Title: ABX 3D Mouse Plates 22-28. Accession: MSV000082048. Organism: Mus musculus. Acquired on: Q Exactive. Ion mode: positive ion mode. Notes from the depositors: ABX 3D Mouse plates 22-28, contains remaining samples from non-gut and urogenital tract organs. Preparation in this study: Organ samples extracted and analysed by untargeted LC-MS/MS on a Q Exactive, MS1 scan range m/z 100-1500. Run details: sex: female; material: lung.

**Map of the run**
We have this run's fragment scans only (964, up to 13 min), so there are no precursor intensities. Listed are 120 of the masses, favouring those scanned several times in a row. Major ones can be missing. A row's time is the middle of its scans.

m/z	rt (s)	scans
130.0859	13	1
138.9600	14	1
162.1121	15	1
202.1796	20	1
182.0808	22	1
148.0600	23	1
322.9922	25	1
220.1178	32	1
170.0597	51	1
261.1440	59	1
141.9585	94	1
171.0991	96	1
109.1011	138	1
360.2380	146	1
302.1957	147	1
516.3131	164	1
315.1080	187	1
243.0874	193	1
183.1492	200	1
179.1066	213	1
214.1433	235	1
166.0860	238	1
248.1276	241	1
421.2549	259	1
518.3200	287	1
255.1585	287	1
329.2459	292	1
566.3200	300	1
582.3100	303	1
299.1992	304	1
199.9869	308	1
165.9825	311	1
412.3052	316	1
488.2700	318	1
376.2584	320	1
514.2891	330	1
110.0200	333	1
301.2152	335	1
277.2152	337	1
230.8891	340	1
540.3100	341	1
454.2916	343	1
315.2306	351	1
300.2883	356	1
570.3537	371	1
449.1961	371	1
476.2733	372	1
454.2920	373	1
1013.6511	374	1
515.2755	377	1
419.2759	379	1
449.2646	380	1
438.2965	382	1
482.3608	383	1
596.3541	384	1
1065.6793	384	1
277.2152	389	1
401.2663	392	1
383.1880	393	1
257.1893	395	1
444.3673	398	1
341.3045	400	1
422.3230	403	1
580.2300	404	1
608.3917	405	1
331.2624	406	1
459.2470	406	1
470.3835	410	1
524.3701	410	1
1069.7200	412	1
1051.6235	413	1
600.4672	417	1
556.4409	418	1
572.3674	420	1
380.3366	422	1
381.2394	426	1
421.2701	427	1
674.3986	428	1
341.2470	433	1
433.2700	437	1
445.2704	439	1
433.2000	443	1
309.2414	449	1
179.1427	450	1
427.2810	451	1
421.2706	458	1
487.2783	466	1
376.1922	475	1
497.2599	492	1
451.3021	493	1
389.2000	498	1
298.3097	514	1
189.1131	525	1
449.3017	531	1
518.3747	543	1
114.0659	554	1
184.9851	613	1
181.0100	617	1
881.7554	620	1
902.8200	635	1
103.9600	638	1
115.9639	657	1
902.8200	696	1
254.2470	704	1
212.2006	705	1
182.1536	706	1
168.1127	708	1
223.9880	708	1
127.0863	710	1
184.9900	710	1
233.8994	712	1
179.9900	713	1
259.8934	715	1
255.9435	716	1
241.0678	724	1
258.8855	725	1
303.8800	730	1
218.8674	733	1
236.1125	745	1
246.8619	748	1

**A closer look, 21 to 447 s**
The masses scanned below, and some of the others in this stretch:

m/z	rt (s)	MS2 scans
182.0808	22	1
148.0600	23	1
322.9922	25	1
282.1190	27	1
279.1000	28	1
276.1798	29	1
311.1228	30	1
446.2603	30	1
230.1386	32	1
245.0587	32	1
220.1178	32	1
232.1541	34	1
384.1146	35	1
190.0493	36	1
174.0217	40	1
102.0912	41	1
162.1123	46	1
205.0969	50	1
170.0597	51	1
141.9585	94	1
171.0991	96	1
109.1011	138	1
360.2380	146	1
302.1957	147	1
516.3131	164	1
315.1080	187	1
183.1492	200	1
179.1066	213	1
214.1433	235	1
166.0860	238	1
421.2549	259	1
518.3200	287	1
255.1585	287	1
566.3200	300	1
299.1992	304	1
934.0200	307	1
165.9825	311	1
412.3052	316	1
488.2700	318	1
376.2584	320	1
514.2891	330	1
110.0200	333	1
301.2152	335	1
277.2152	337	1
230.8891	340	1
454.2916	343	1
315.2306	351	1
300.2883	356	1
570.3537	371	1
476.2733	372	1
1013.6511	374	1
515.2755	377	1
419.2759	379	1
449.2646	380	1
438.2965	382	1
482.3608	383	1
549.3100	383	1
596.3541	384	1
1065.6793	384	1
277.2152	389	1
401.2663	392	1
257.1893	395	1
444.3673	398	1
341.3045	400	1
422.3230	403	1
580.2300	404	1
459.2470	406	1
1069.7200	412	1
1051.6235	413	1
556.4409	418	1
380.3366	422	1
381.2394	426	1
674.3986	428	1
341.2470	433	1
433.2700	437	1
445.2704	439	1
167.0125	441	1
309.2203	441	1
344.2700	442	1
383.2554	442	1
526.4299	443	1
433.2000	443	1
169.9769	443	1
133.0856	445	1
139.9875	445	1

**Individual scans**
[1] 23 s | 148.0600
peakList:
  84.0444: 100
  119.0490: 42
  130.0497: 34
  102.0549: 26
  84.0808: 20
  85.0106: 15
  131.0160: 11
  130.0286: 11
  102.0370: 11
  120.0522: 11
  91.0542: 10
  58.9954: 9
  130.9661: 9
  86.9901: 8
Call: C5H9NO4, seen as [M+H]+; assigned to glutamic acid, NC(CCC(=O)O)C(=O)O. Likely class: Carboxylic acids and derivatives.
Peaks:
- 130.0497 = C5H8NO3+ (H2O lost)
- 102.0549 = C4H8NO2+ (CH2O2 lost)
- 84.0444 = C4H6NO+ (CH2O2 + H2O lost)
Chance of each structure for C5H9NO4 [M+H]+:
- glutamic acid, NC(CCC(=O)O)C(=O)O: 0.92
- not listed: 0.08

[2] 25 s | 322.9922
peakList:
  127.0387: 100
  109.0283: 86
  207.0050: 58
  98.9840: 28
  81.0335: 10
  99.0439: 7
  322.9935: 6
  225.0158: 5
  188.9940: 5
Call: Ion formula C6H13O11P2+; adduct and structure open.
Peaks:
- 322.9935 = precursor
- 225.0158 = C6H10O7P+ (H3PO4 lost)
- 127.0387 = C6H7O3+
- 109.0283 = C6H5O2+
- 99.0439 = C5H7O2+
- 98.9840 = H4O4P+
- 81.0335 = C5H5O+

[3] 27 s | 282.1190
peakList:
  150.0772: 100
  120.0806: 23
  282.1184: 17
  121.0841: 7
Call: Ion formula C11H16N5O4+; adduct and structure open.
Peaks:
- 282.1184 = precursor
- 150.0772 = C6H8N5+
- 120.0806 = C8H10N+

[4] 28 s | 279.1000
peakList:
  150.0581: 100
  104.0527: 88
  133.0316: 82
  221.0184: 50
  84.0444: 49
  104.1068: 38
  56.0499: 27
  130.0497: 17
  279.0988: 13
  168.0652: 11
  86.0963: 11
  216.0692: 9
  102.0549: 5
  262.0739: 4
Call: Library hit: gamma-Glutamylmethionine; C10H18N2O5S; [M+H]+; CSCCC(NC(=O)CCC(N)C(=O)O)C(=O)O.
Peaks:
- 279.0988 = precursor
- 262.0739 = C10H16NO5S+ (NH3 lost)
- 216.0692 = C9H14NO3S+ (CH5NO2 lost)
- 168.0652 = C8H10NO3+
- 150.0581 = C5H12NO2S+
- 133.0316 = C5H9O2S+
- 130.0497 = C5H8NO3+
- 104.0527 = C4H10NS+
- 102.0549 = C4H8NO2+
- 84.0444 = C4H6NO+
- 56.0499 = C3H6N+

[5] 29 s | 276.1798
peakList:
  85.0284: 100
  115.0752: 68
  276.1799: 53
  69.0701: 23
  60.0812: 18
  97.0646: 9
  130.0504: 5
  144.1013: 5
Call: Level 3: CAR 6:0;O | C13H25NO5 | [M+H]+. The places of the oxygens and of any double bond are not determined.
Peaks:
- 276.1799 = precursor
- 144.1013 = C7H14NO2+
- 130.0504 = C5H8NO3+
- 115.0752 = C6H11O2+
- 97.0646 = C6H9O+
- 85.0284 = C4H5O2+
- 69.0701 = C5H9+
- 60.0812 = C3H10N+

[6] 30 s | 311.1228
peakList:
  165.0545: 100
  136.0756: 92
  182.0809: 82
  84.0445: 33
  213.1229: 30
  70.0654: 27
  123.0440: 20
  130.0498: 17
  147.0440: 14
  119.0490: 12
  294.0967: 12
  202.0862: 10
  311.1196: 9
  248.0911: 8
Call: Level 2: Glutamyltyrosine | C14H18N2O6 | [M+H]+ | NC(CCC(O)=NC(Cc1ccc(O)cc1)C(=O)O)C(=O)O.
Peaks:
- 311.1196 = precursor
- 294.0967 = C14H16NO6+ (NH3 lost)
- 248.0911 = C13H14NO4+ (CH5NO2 lost)
- 202.0862 = C12H12NO2+
- 182.0809 = C9H12NO3+
- 165.0545 = C9H9O3+
- 147.0440 = C9H7O2+
- 136.0756 = C8H10NO+ tyrosine immonium
- 130.0498 = C5H8NO3+
- 123.0440 = C7H7O2+
- 119.0490 = C8H7O+
- 84.0445 = C4H6NO+

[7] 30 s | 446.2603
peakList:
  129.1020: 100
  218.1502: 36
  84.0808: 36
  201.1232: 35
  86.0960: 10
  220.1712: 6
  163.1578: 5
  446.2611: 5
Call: Ion C19H36N5O7+, likely [M+H]+ of C19H35N5O7; structure open.
Peaks:
- 446.2611 = precursor
- 218.1502 = C9H20N3O3+
- 201.1232 = C9H17N2O3+
- 129.1020 = C6H13N2O+
- 86.0960 = C5H12N+
- 84.0808 = C5H10N+

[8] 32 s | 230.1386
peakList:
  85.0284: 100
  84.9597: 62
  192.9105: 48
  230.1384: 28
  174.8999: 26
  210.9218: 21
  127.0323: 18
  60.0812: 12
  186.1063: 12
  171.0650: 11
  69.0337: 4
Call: CAR 4:1, C11H19NO4, [M+H]+; acylcarnitine by its class-specific fragments.
Peaks:
- 230.1384 = precursor
- 171.0650 = C8H11O4+ (C3H9N lost)
- 85.0284 = C4H5O2+
- 69.0337 = C4H5O+
- 60.0812 = C3H10N+

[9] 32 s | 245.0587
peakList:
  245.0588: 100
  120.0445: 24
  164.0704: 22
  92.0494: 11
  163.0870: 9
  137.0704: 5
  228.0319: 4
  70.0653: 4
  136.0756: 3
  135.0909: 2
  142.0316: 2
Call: Ion C9H13N2O4S+, likely [M+H]+ of C9H12N2O4S; structure open.
Peaks:
- 245.0588 = precursor
- 228.0319 = C9H10NO4S+ (NH3 lost)
- 164.0704 = C9H10NO2+ (H3NO2S lost)
- 163.0870 = C9H11N2O+ (H2O3S lost)
- 142.0316 = C6H8NOS+
- 137.0704 = C7H9N2O+
- 136.0756 = C8H10NO+
- 135.0909 = C8H11N2+
- 120.0445 = C7H6NO+
- 92.0494 = C6H6N+
- 70.0653 = C4H8N+

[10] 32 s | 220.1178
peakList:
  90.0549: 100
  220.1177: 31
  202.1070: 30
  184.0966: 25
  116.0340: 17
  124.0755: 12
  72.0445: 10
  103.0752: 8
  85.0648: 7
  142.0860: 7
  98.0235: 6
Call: pantothenic acid, C9H17NO5, [M+H]+, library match (level 2). SMILES CC(C)(CO)C(O)C(=O)NCCC(=O)O.
Peaks:
- 220.1177 = precursor
- 202.1070 = C9H16NO4+ (H2O lost)
- 184.0966 = C9H14NO3+ (2 H2O lost)
- 142.0860 = C7H12NO2+ (C2H6O3 lost)
- 124.0755 = C7H10NO+
- 116.0340 = C4H6NO3+
- 103.0752 = C5H11O2+
- 98.0235 = C4H4NO2+
- 90.0549 = C3H8NO2+
- 85.0648 = C5H9O+
- 72.0445 = C3H6NO+

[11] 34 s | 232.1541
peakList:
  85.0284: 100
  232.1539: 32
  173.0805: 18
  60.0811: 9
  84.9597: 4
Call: CAR 4:0, C11H21NO4, [M+H]+; acylcarnitine by its class-specific fragments.
Peaks:
- 232.1539 = precursor
- 173.0805 = C8H13O4+ (C3H9N lost)
- 85.0284 = C4H5O2+
- 60.0811 = C3H10N+

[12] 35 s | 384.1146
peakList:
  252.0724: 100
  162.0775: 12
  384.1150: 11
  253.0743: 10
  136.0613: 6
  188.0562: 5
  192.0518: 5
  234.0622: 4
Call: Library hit: S-N6-succinyladenosine; C14H17N5O8; [M+H]+; c1nc2c(NC(CC(=O)O)C(=O)O)ncnc2n1C1OC(CO)C(O)C1O.
Peaks:
- 384.1150 = precursor
- 252.0724 = C9H10N5O4+
- 234.0622 = C9H8N5O3+
- 192.0518 = C7H6N5O2+
- 188.0562 = C8H6N5O+
- 162.0775 = C7H8N5+
- 136.0613 = C5H6N5+ protonated adenine

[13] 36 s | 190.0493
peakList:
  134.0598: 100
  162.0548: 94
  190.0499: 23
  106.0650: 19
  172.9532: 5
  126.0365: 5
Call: Ion formula C10H8NO3+; adduct and structure open.
Peaks:
- 190.0499 = precursor
- 162.0548 = C9H8NO2+ (CO lost)
- 134.0598 = C8H8NO+ (C2O2 lost)
- 106.0650 = C7H8N+ (C3O3 lost)

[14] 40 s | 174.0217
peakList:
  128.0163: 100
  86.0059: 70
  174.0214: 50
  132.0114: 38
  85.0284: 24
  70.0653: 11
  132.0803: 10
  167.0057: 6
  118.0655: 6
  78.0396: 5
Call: Ion formula probably C6H8NO3S+.
Peaks:
- 174.0214 = precursor
- 132.0114 = C4H6NO2S+ (C2H2O lost)
- 128.0163 = C5H6NOS+ (CH2O2 lost)
- 86.0059 = C3H4NS+ (C3H4O3 lost)
- 85.0284 = C4H5O2+ (C2H3NOS lost)
- 70.0653 = C4H8N+
Chance of each structure:
- CC(=O)C1=NC(C(=O)O)CS1 as [M+H]+ (in silico): 0.10
- 7-oxo-4-thia-1-azabicyclo[3.2.0]heptane-2-carboxylic acid, O=C(O)C1CSC2CC(=O)N21 as [M+H]+: 0.09
- 7-oxo-3-thia-1-azabicyclo[3.2.0]heptane-2-carboxylic acid, O=C(O)C1SCC2CC(=O)N21 as [M+H]+: 0.08
- 2-(carboxymethyl)-1,3-thiazolidine-4-carboxylic acid, O=C(O)CC1NC(C(=O)O)CS1 as [M+H-H2O]+: 0.06
- not listed: 0.67

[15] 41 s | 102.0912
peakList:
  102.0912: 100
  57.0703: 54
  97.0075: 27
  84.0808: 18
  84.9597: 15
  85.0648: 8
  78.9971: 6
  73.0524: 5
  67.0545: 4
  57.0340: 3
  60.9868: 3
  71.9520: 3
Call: Ion formula C5H12NO+; adduct and structure open.
Peaks:
- 102.0912 = precursor
- 85.0648 = C5H9O+ (NH3 lost)
- 84.0808 = C5H10N+ (H2O lost)
- 67.0545 = C5H7+ (H2O + NH3 lost)
- 57.0703 = C4H9+ (CH3NO lost)
- 57.0340 = C3H5O+ (C2H7N lost)

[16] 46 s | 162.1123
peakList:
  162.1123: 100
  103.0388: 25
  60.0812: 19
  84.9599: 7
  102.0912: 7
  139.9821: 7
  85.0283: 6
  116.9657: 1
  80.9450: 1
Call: Ion formula C7H16NO3+; adduct and structure open. Likely class: Organonitrogen compounds.
Peaks:
- 162.1123 = precursor
- 103.0388 = C4H7O3+ (C3H9N lost)
- 102.0912 = C5H12NO+ (C2H4O2 lost)
- 85.0283 = C4H5O2+
- 60.0812 = C3H10N+

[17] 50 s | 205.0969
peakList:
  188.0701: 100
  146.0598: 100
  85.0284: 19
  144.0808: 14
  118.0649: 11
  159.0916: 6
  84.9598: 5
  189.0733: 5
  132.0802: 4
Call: [M+H]+ of Tryptophan (C11H12N2O2); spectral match. NC(Cc1c[nH]c2ccccc12)C(=O)O The isomer O=C(O)CNCc1c[nH]c2ccccc12 fits about as well.
Peaks:
- 188.0701 = C11H10NO2+ (NH3 lost)
- 159.0916 = C10H11N2+ (CH2O2 lost)
- 146.0598 = C9H8NO+ (C2H5NO lost)
- 144.0808 = C10H10N+ (CH3NO2 lost)
- 132.0802 = C9H10N+ (C2H3NO2 lost)
- 118.0649 = C8H8N+ (C3H5NO2 lost)

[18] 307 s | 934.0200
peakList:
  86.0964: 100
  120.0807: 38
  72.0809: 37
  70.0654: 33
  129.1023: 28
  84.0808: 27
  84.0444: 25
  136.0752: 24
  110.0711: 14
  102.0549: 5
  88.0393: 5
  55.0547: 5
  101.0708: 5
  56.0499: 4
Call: By mass alone: 136.0752 C8H10NO+, 129.1023 C6H13N2O+, 120.0807 C8H10N+, 110.0711 C5H8N3+, 102.0549 C4H8NO2+, 88.0393 C3H6NO2+, 86.0964 C5H12N+, 84.0808 C5H10N+, 84.0444 C4H6NO+, 72.0809 C4H10N+, 70.0654 C4H8N+. Commonly read as 136.0752 (tyrosine immonium), 120.0807 (phenylalanine immonium), 86.0964 (leucine or isoleucine immonium), though other structures fit. No formula scored well. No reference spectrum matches.

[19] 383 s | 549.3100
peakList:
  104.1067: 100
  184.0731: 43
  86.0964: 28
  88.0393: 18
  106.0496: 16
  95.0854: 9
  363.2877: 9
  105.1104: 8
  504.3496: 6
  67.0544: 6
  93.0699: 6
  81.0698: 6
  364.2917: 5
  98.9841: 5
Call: By mass alone: 106.0496 C3H8NO3+, 104.1067 C5H14NO+, 95.0854 C7H11+, 93.0699 C7H9+, 88.0393 C3H6NO2+, 86.0964 C5H12N+, 81.0698 C6H9+, 67.0544 C5H7+. Commonly read as 104.1067 (choline), though other structures fit. No formula scored well. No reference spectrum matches.

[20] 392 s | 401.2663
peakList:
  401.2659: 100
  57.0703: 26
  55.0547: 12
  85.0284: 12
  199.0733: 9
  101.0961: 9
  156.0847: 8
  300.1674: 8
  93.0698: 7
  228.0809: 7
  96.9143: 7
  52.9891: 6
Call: By mass alone: 101.0961 C6H13O+, 93.0698 C7H9+, 85.0284 C4H5O2+, 57.0703 C4H9+, 55.0547 C4H7+. Ranked ion formulas (unconfirmed): C23H38NaO4+, score 0.10. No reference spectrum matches.

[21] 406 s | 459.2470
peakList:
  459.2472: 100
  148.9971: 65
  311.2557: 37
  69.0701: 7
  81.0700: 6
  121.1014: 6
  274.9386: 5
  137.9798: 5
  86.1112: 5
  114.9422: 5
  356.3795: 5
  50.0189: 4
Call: Ion C21H41NaO7P+, likely [M+Na]+ of C21H41O7P; structure open. This scan alone may not settle the call.
Peaks:
- 459.2472 = precursor
- 311.2557 = C17H36NaO3+
- 148.9971 = C2H7NaO4P+
- 121.1014 = C9H13+
- 81.0700 = C6H9+
- 69.0701 = C5H9+
Chance of each structure for C21H41O7P [M+Na]+:
- CCCCCCC=CCCCCCCCC(=O)OCC(O)COP(=O)(O)OCC (in silico): 0.11
- CCCCCCC=CCCCCCCCC(=O)OCC(O)COP(=O)(OC)OC (in silico): 0.03
- not listed: 0.86

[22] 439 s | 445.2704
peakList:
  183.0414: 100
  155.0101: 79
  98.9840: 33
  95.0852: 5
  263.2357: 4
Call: Ranked ion formulas (unconfirmed): C23H42O6P+, score 0.74; C28H38NaO3+, score 0.12; C25H42KO4+, score 0.11. The first would be C23H41O6P as [M+H]+. Under C23H42O6P+: fragment formulas: 263.2357 C18H31O+, 183.0414 C5H12O5P+, 155.0101 C3H8O5P+, 98.9840 H4O4P+, 95.0852 C7H11+. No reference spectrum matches.

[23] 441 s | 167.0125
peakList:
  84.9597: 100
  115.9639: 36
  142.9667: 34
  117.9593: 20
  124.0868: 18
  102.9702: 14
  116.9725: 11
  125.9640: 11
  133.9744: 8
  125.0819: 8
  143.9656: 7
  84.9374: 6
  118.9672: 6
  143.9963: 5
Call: Likely inorganic or metal-containing ion.

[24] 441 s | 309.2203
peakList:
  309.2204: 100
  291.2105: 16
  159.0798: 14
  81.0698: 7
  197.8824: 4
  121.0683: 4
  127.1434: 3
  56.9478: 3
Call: Ion formula probably C22H29O+.
Peaks:
- 309.2204 = precursor
- 291.2105 = C22H27+ (H2O lost)
- 159.0798 = C11H11O+
- 81.0698 = C6H9+
Chance of each structure:
- CCCC1(O)CC2C3CCc4cc(OC)ccc4C3CCC2(C)C1O as [M+H-2H2O]+: 0.16
- C=CCC1=CCC2(C)CCC3c4ccc(OC)cc4CCC3C12 as [M+H]+: 0.04
- CCCOCC1CC2(C)C(O)CCC2C2CCc3cc(O)ccc3C12 as [M+H-2H2O]+: 0.04
- not listed: 0.76

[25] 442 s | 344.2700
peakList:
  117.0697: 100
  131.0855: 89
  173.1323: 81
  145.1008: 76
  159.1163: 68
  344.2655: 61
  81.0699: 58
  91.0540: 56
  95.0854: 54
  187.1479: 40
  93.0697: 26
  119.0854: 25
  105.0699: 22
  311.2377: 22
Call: By mass alone: 173.1323 C13H17+, 159.1163 C12H15+, 145.1008 C11H13+, 131.0855 C10H11+, 119.0854 C9H11+, 117.0697 C9H9+, 105.0699 C8H9+, 95.0854 C7H11+, 93.0697 C7H9+, 91.0540 C7H7+, 81.0699 C6H9+. Commonly read as 91.0540 (benzyl or tropylium), though other structures fit. Ranked ion formulas (unconfirmed): C19H39NO2P+, score 0.14. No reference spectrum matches.

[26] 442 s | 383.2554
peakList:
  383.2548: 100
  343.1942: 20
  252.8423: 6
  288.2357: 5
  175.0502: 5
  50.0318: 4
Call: Ion formula C23H36NaO3+; adduct and structure open. Another ion of the same compound would help confirm this.

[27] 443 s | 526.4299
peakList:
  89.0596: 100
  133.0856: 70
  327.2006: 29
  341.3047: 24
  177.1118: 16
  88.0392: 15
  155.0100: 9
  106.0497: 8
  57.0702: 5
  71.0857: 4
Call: Ion C27H60NO8+, likely [M+NH4]+ of C27H56O8; structure open.
Peaks:
- 327.2006 = C14H31O8+
- 71.0857 = C5H11+
- 57.0702 = C4H9+
Chance of each structure for C27H56O8 [M+NH4]+:
- CCCCCCCCCCCCCOCCOCCOCCOCCOCCOCCOCCO: 0.22
- CCCCCCCCCCCC(C)OCCOCCOCCOCCOCCOCCOCCO (in silico): 0.06
- CC(C)CCCCCCCCCCOCCOCCOCCOCCOCCOCCOCCO: 0.04
- not listed: 0.68

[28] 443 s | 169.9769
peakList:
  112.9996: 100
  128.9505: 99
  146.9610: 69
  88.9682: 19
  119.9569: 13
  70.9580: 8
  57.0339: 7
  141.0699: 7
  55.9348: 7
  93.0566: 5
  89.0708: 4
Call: Likely inorganic or metal-containing ion.

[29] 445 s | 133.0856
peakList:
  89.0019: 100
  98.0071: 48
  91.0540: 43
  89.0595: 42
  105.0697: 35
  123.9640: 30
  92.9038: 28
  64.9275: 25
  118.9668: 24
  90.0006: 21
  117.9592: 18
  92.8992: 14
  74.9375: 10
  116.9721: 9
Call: Ion formula C6H13O3+; adduct and structure open. May be an in-source fragment. Some main peaks are unassigned, so the spectrum may be mixed.

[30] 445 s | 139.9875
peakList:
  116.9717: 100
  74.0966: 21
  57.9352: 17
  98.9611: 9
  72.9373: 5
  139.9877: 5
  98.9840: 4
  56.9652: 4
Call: Likely inorganic or metal-containing ion.

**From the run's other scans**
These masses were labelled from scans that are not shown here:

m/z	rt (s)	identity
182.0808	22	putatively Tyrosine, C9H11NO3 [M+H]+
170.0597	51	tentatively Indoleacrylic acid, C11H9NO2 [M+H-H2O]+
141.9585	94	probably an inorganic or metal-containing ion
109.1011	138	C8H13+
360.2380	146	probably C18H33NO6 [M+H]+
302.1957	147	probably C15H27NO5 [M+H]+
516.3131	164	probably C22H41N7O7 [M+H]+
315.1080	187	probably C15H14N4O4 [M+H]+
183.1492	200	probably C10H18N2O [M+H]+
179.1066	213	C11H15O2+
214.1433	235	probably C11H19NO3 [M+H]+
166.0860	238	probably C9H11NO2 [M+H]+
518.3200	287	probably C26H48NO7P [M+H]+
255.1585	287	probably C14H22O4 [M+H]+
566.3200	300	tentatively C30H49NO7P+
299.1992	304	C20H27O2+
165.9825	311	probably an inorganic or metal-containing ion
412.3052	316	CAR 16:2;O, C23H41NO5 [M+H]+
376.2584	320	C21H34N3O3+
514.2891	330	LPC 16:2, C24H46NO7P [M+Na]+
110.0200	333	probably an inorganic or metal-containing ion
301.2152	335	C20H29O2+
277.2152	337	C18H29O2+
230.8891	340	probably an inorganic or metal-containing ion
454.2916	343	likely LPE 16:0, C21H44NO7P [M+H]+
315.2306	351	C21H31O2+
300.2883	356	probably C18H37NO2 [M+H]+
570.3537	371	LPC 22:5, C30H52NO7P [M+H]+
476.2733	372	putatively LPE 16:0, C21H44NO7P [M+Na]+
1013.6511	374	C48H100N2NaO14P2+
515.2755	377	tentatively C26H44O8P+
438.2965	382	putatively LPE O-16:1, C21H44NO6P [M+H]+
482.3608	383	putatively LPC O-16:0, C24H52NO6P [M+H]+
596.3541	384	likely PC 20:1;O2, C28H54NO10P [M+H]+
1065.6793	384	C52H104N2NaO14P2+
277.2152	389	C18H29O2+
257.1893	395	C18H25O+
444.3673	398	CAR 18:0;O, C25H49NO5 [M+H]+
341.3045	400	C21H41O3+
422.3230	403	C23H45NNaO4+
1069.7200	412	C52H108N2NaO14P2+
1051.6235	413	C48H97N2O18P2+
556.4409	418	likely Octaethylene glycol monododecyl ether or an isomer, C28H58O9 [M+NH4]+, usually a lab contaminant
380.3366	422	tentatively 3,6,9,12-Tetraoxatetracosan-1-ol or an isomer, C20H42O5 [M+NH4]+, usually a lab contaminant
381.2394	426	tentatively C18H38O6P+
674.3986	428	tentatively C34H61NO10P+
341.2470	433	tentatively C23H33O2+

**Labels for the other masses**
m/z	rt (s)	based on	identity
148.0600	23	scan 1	glutamic acid, C5H9NO4 [M+H]+
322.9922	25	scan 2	C6H13O11P2+
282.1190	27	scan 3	C11H16N5O4+
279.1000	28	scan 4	putatively gamma-Glutamylmethionine, C10H18N2O5S [M+H]+
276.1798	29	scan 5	CAR 6:0;O, C13H25NO5 [M+H]+
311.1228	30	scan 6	putatively Glutamyltyrosine, C14H18N2O6 [M+H]+
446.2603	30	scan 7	probably C19H35N5O7 [M+H]+
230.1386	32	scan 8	CAR 4:1, C11H19NO4 [M+H]+
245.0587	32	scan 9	probably C9H12N2O4S [M+H]+
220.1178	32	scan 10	putatively pantothenic acid, C9H17NO5 [M+H]+
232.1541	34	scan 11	CAR 4:0, C11H21NO4 [M+H]+
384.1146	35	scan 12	putatively S-N6-succinyladenosine, C14H17N5O8 [M+H]+
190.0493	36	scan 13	C10H8NO3+
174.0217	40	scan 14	tentatively C6H8NO3S+
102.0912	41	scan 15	C5H12NO+
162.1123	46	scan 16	C7H16NO3+
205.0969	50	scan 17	putatively Tryptophan or an isomer, C11H12N2O2 [M+H]+
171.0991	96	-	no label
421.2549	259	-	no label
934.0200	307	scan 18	no label
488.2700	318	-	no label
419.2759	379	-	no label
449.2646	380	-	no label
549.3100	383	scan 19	no label
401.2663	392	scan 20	no label
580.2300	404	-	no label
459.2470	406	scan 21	probably C21H41O7P [M+Na]+
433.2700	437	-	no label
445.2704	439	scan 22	no label
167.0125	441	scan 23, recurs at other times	probably an inorganic or metal-containing ion (perhaps background, or a peak's tail)
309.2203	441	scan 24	tentatively C22H29O+
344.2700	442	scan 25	no label
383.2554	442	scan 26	probably C23H36NaO3+
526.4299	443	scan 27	probably C27H56O8 [M+NH4]+, in a PEG-type series, so probably a contaminant
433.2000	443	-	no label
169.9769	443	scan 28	probably an inorganic or metal-containing ion
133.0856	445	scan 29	probably C6H13O3+ (the spectrum may be mixed)
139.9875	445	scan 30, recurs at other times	probably an inorganic or metal-containing ion (perhaps background, or a peak's tail)